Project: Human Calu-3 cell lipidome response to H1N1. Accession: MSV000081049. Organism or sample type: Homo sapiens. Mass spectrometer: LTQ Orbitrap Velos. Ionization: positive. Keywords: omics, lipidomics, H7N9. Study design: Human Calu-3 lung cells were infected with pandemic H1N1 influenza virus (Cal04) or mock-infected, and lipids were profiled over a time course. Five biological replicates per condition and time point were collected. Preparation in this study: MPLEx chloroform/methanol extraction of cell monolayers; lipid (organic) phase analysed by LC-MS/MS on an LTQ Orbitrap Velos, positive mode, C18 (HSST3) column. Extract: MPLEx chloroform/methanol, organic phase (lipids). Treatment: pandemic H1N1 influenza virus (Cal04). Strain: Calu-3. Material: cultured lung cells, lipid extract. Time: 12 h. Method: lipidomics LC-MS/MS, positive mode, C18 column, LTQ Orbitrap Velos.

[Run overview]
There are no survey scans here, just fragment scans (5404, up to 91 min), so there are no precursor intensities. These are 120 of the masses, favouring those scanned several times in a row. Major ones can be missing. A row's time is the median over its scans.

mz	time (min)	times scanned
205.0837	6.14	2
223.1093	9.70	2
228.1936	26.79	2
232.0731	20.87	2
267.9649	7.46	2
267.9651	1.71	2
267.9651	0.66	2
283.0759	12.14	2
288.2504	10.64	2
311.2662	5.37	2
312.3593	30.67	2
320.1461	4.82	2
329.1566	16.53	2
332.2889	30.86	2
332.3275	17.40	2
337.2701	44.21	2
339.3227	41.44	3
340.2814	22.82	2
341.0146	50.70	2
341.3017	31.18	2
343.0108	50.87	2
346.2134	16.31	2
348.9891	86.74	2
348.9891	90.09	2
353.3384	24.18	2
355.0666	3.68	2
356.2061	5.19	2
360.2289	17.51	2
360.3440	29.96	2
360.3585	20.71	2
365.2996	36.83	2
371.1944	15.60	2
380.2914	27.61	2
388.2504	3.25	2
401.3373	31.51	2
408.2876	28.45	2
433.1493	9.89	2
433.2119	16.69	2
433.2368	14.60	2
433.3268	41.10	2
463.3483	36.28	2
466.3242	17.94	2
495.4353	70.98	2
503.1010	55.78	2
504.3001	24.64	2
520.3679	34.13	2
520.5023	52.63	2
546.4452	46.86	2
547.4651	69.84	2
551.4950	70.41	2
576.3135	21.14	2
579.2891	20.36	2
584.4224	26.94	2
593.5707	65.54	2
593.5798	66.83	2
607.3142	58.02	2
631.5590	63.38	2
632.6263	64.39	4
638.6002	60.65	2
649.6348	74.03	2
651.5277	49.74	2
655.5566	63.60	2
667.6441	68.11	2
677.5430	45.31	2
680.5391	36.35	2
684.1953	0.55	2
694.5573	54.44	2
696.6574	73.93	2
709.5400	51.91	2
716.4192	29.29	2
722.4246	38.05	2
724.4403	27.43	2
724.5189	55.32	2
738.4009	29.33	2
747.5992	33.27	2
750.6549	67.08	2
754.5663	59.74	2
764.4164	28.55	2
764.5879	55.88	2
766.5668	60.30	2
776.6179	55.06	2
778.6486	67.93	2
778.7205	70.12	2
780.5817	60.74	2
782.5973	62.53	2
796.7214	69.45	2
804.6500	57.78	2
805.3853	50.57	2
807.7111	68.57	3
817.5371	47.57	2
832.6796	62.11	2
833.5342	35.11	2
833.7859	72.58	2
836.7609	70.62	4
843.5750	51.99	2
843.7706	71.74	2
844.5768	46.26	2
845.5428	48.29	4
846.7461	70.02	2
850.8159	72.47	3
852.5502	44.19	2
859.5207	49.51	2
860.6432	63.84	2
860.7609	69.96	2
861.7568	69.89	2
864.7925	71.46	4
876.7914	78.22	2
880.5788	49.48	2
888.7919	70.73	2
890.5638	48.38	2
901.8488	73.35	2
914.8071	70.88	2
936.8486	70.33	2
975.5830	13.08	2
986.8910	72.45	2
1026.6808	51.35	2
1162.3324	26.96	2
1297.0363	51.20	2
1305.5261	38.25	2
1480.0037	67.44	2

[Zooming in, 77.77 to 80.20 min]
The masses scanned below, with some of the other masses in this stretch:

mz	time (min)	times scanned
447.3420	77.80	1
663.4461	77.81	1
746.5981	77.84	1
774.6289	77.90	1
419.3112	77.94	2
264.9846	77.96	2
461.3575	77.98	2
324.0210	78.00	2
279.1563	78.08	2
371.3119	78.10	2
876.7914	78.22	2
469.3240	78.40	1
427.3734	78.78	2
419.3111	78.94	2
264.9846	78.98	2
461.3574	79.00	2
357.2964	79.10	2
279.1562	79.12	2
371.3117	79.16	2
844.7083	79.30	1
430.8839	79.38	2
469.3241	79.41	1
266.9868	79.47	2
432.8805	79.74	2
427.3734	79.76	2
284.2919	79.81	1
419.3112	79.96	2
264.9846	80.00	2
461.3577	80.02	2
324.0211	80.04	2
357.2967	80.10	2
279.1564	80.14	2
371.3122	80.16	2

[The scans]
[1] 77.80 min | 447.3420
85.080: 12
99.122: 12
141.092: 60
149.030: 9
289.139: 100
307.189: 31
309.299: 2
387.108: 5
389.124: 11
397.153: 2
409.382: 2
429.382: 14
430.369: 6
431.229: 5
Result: Tentative composition C28H47O4+. Another ion of the same compound would help confirm this. Much of the strong signal is not assigned to this ion.

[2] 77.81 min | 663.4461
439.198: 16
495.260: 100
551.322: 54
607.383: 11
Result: Likely Tris(2,4-di-tert-butylphenyl)phosphate, CC(C)(C)c1ccc(OP(=O)(Oc2ccc(C(C)(C)C)cc2C(C)(C)C)Oc2ccc(C(C)(C)C)cc2C(C)(C)C)c(C(C)(C)C)c1 (C42H63O4P, [M+H]+). Likely class: Organic phosphoric acids and derivatives.
Fragment ions:
  439.198 = C26H32O4P+
  495.260 = C30H40O4P+
  551.322 = C34H48O4P+
  607.383 = C38H56O4P+ (loss of C4H8)
Candidates for C42H63O4P [M+H]+, with the chance of each:
  Tris(2,4-di-tert-butylphenyl)phosphate, CC(C)(C)c1ccc(OP(=O)(Oc2ccc(C(C)(C)C)cc2C(C)(C)C)Oc2ccc(C(C)(C)C)cc2C(C)(C)C)c(C(C)(C)C)c1 0.80
  tris(3,5-ditert-butylphenyl) phosphate, CC(C)(C)c1cc(OP(=O)(Oc2cc(C(C)(C)C)cc(C(C)(C)C)c2)Oc2cc(C(C)(C)C)cc(C(C)(C)C)c2)cc(C(C)(C)C)c1 0.04
  other 0.16

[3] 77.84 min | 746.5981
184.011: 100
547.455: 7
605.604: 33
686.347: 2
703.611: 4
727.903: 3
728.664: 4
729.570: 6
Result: Tentative composition C42H85NO7P+. A better scan would help confirm this.
Fragment ions:
  729.570 = C42H82O7P+ (loss of NH3)

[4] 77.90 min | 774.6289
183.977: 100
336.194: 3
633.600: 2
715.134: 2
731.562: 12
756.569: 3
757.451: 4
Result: Tentative composition C44H89NO7P+. A better scan would help confirm this.

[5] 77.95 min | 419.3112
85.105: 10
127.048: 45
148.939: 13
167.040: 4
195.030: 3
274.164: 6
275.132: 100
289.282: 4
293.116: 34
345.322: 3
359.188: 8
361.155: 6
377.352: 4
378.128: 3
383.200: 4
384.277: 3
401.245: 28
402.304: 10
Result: Tentative composition C26H43O4+. A better scan would help confirm this. Much of the strong signal is not assigned to this ion.

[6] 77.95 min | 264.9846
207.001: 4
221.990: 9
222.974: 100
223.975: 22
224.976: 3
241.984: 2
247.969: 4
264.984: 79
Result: Precursor loses C2H2O to 222.974. Formula candidates: C4H11O9P2+, score 0.28. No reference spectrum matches.

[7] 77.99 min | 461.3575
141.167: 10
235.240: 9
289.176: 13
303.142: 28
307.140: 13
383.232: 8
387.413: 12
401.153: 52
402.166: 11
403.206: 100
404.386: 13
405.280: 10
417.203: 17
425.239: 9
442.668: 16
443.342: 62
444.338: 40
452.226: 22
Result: Tentative composition C29H49O4+. A better scan would help confirm this. Much of the strong signal is not assigned to this ion.

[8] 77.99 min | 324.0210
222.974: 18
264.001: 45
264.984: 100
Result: Likely inorganic or metal-containing ion. A better scan would help confirm this.

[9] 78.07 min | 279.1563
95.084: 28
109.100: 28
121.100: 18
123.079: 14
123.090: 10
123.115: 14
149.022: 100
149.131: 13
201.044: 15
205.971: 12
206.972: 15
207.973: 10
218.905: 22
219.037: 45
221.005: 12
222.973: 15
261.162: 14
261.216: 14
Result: Tentatively Dibutyl phthalate, CCCCOC(=O)c1ccccc1C(=O)OCCCC or a related isomer (C16H22O4, [M+H]+). Likely class: Benzene and substituted derivatives.
Fragment ions:
  95.084 = C7H11+
  109.100 = C8H13+
  121.100 = C9H13+
  123.079 = C8H11O+
  123.115 = C9H15+
  149.022 = C8H5O3+
  149.131 = C11H17+
Candidates for C16H22O4 [M+H]+, with the chance of each:
  Dibutyl phthalate, CCCCOC(=O)c1ccccc1C(=O)OCCCC 0.10
  Octyl hydrogen phthalate, CCCCCCCCOC(=O)c1ccccc1C(=O)O 0.05
  other 0.85

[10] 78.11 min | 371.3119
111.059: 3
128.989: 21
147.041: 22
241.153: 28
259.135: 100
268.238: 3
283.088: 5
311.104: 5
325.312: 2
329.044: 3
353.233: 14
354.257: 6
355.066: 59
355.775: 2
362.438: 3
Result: Ion formula C22H43O4+; adduct and structure open. A better scan would help confirm this. Much of the strong signal is not assigned to this ion.

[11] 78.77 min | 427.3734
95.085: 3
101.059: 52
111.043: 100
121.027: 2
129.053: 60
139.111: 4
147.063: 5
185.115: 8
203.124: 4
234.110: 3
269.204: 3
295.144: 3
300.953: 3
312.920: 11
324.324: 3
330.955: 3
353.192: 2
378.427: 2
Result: Likely formula C26H50O4 ([M+H]+, ion C26H51O4+). Likely class: Fatty Acyls.
Fragment ions:
  101.059 = C5H9O2+
  111.043 = C6H7O2+
  129.053 = C6H9O3+
  147.063 = C6H11O4+
  185.115 = C10H17O3+
Candidates for C26H50O4 [M+H]+, with the chance of each:
  bis(8-methylnonyl) hexanedioate, CC(C)CCCCCCCOC(=O)CCCCC(=O)OCCCCCCCC(C)C 0.21
  didecyl hexanedioate, CCCCCCCCCCOC(=O)CCCCC(=O)OCCCCCCCCCC 0.08
  bis(5-methyl-2-propan-2-ylhexyl) hexanedioate, CC(C)CCC(COC(=O)CCCCC(=O)OCC(CCC(C)C)C(C)C)C(C)C 0.03
  other 0.68

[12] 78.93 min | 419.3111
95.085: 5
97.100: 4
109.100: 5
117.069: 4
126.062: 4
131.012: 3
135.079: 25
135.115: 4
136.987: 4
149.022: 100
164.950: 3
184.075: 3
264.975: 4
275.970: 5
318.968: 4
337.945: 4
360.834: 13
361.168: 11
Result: Likely formula C26H42O4 ([M+H]+, ion C26H43O4+). Likely class: Benzene and substituted derivatives.
Fragment ions:
  95.085 = C7H11+
  97.100 = C7H13+
  109.100 = C8H13+
  117.069 = C9H9+
  135.079 = C9H11O+
  135.115 = C10H15+
  149.022 = C8H5O3+

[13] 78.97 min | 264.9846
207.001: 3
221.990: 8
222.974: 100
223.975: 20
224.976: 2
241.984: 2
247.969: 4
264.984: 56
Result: Precursor loses C2H2O to 222.974. Formula candidates: C4H11O9P2+, score 0.42. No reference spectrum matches.

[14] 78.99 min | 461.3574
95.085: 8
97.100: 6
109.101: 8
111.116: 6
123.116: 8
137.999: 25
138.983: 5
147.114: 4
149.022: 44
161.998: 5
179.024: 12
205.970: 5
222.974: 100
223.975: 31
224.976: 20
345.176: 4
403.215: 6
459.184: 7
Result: Tentative composition C29H49O4+. A better scan would help confirm this. Much of the strong signal is not assigned to this ion.

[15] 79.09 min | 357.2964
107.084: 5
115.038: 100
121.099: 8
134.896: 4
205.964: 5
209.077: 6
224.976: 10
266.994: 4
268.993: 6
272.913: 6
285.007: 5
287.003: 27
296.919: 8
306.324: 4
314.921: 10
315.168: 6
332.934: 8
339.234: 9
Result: Likely formula C21H40O4 ([M+H]+, ion C21H41O4+). Likely class: Fatty Acyls.
Fragment ions:
  107.084 = C8H11+
  115.038 = C5H7O3+
  121.099 = C9H13+
Candidates for C21H40O4 [M+H]+, with the chance of each:
  5-hexadecoxy-5-oxopentanoic acid, CCCCCCCCCCCCCCCCOC(=O)CCCC(=O)O 0.06
  bis(2-ethylhexyl) pentanedioate, CCCCC(CC)COC(=O)CCCC(=O)OCC(CC)CCCC 0.06
  other 0.88

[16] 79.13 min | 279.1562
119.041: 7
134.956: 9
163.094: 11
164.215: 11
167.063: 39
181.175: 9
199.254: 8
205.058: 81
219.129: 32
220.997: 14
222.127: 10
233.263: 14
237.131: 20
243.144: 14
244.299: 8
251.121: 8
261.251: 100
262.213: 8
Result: Ion formula C16H23O4+; adduct and structure open. A better scan would help confirm this. Much of the strong signal is not assigned to this ion.

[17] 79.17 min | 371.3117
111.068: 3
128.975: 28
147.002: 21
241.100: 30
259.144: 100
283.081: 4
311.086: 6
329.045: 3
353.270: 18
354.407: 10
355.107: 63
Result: Ion formula C22H43O4+; adduct and structure open. A better scan would help confirm this. Much of the strong signal is not assigned to this ion.

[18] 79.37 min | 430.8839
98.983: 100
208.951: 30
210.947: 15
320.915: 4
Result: Likely inorganic or metal-containing ion.

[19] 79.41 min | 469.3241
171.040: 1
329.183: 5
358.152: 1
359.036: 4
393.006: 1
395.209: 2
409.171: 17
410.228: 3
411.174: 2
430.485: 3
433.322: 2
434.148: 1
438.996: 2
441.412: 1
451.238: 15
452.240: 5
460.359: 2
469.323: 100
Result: Tentative composition C28H46NaO4+. A better scan would help confirm this.

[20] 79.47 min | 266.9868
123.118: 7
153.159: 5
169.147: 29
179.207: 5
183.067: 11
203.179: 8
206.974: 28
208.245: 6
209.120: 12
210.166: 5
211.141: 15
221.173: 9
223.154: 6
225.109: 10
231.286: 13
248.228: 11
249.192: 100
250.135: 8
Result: Likely inorganic or metal-containing ion. A better scan would help confirm this.

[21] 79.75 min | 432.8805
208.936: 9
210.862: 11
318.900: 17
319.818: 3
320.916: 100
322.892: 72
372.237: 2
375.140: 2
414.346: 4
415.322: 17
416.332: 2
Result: Likely inorganic or metal-containing ion. A better scan would help confirm this.

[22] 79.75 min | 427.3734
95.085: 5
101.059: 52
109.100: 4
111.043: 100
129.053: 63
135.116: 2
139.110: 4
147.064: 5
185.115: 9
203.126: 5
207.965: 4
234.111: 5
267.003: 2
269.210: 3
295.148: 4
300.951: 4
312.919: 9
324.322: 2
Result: Likely formula C26H50O4 ([M+H]+, ion C26H51O4+). Likely class: Fatty Acyls.
Fragment ions:
  95.085 = C7H11+
  101.059 = C5H9O2+
  111.043 = C6H7O2+
  129.053 = C6H9O3+
  147.064 = C6H11O4+
  185.115 = C10H17O3+
  203.126 = C10H19O4+
Candidates for C26H50O4 [M+H]+, with the chance of each:
  bis(8-methylnonyl) hexanedioate, CC(C)CCCCCCCOC(=O)CCCCC(=O)OCCCCCCCC(C)C 0.21
  didecyl hexanedioate, CCCCCCCCCCOC(=O)CCCCC(=O)OCCCCCCCCCC 0.08
  bis(5-methyl-2-propan-2-ylhexyl) hexanedioate, CC(C)CCC(COC(=O)CCCCC(=O)OCC(CCC(C)C)C(C)C)C(C)C 0.03
  other 0.68

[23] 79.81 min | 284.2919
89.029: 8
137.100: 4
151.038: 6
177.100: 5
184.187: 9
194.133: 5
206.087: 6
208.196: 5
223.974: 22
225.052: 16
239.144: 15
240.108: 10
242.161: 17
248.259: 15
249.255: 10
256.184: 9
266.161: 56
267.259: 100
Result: Tentative composition C18H38NO+. Much of the strong signal is not assigned to this ion.

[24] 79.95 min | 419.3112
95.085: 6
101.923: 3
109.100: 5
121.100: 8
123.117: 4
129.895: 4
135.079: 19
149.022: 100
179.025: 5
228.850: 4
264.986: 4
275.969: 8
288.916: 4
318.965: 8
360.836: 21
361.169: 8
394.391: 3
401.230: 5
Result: Likely formula C26H42O4 ([M+H]+, ion C26H43O4+). Likely class: Benzene and substituted derivatives. A better scan would help confirm this.
Fragment ions:
  95.085 = C7H11+
  109.100 = C8H13+
  121.100 = C9H13+
  135.079 = C9H11O+
  149.022 = C8H5O3+

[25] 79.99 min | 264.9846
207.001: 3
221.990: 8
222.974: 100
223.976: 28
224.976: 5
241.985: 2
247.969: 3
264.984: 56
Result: Precursor loses C2H2O to 222.974. Formula candidates: C4H11O9P2+, score 0.15. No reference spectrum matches.

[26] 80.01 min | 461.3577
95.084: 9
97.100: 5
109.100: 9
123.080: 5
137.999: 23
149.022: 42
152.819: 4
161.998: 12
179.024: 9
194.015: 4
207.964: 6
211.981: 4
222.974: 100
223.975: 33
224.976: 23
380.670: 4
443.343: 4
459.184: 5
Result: Low-mass fragments fit 109.100 C8H13+, 95.084 C7H11+. No confident formula. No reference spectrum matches.

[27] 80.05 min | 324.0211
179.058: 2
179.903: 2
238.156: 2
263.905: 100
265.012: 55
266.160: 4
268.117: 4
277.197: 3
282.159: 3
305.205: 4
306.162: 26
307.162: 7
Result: Likely inorganic or metal-containing ion. A better scan would help confirm this.

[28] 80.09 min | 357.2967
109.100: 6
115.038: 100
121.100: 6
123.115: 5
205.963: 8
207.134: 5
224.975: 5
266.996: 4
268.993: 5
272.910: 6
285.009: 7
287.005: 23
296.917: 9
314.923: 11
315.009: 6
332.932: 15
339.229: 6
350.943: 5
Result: Ion formula C21H41O4+; adduct and structure open. A better scan would help confirm this.
Fragment ions:
  109.100 = C8H13+
  115.038 = C5H7O3+
  121.100 = C9H13+
  123.115 = C9H15+

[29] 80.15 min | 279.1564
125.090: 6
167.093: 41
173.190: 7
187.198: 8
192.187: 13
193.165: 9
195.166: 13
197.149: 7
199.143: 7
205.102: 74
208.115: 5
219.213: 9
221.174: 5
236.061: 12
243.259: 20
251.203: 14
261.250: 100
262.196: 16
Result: Ion formula C16H23O4+; adduct and structure open. A better scan would help confirm this. Much of the strong signal is not assigned to this ion.

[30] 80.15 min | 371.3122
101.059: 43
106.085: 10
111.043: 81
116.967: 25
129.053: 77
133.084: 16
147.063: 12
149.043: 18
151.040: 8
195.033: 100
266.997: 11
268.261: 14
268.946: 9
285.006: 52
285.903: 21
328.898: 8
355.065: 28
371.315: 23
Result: Ion formula C22H43O4+; adduct and structure open.

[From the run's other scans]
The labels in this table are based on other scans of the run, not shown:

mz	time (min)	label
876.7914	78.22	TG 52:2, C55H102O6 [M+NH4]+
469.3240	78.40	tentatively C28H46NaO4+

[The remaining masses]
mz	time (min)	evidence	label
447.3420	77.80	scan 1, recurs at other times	tentatively C28H47O4+ (the spectrum may be mixed) (perhaps background, or a peak's tail)
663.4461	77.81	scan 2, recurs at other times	likely Tris(2,4-di-tert-butylphenyl)phosphate, C42H63O4P [M+H]+, usually a lab contaminant (perhaps background, or a peak's tail)
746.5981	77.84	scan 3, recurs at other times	tentatively C42H85NO7P+ (perhaps background, or a peak's tail)
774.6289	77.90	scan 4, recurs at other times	tentatively C44H89NO7P+ (perhaps background, or a peak's tail)
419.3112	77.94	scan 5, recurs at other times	tentatively C26H43O4+ (the spectrum may be mixed) (perhaps background, or a peak's tail)
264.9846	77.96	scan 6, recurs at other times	unknown (perhaps background, or a peak's tail)
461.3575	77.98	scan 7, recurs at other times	tentatively C29H49O4+ (the spectrum may be mixed) (perhaps background, or a peak's tail)
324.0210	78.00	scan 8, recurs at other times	probably an inorganic or metal-containing ion (perhaps background, or a peak's tail)
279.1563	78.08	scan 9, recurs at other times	tentatively Dibutyl phthalate or an isomer, C16H22O4 [M+H]+, usually a lab contaminant (perhaps background, or a peak's tail)
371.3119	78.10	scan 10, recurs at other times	probably C22H43O4+ (the spectrum may be mixed) (perhaps background, or a peak's tail)
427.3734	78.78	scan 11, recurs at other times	probably C26H50O4 [M+H]+ (perhaps background, or a peak's tail)
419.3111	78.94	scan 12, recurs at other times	probably C26H42O4 [M+H]+ (perhaps background, or a peak's tail)
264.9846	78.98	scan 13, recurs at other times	unknown (perhaps background, or a peak's tail)
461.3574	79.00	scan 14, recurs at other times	tentatively C29H49O4+ (the spectrum may be mixed) (perhaps background, or a peak's tail)
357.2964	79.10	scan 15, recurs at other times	probably C21H40O4 [M+H]+ (perhaps background, or a peak's tail)
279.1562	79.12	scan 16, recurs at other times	probably C16H23O4+ (the spectrum may be mixed) (perhaps background, or a peak's tail)
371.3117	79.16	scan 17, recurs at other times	probably C22H43O4+ (the spectrum may be mixed) (perhaps background, or a peak's tail)
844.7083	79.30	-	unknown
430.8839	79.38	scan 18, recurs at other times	probably an inorganic or metal-containing ion (perhaps background, or a peak's tail)
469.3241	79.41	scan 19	tentatively C28H46NaO4+
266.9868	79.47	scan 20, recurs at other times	probably an inorganic or metal-containing ion (perhaps background, or a peak's tail)
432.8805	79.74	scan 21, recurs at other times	probably an inorganic or metal-containing ion (perhaps background, or a peak's tail)
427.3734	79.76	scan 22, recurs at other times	probably C26H50O4 [M+H]+ (perhaps background, or a peak's tail)
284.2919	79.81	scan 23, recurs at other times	tentatively C18H38NO+ (the spectrum may be mixed) (perhaps background, or a peak's tail)
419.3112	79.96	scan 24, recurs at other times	probably C26H42O4 [M+H]+ (perhaps background, or a peak's tail)
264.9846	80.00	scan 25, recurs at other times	unknown (perhaps background, or a peak's tail)
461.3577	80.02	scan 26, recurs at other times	unknown (perhaps background, or a peak's tail)
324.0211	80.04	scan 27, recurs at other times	probably an inorganic or metal-containing ion (perhaps background, or a peak's tail)
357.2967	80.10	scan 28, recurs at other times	probably C21H41O4+ (perhaps background, or a peak's tail)
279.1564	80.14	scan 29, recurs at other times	probably C16H23O4+ (the spectrum may be mixed) (perhaps background, or a peak's tail)
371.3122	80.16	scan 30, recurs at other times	probably C22H43O4+ (perhaps background, or a peak's tail)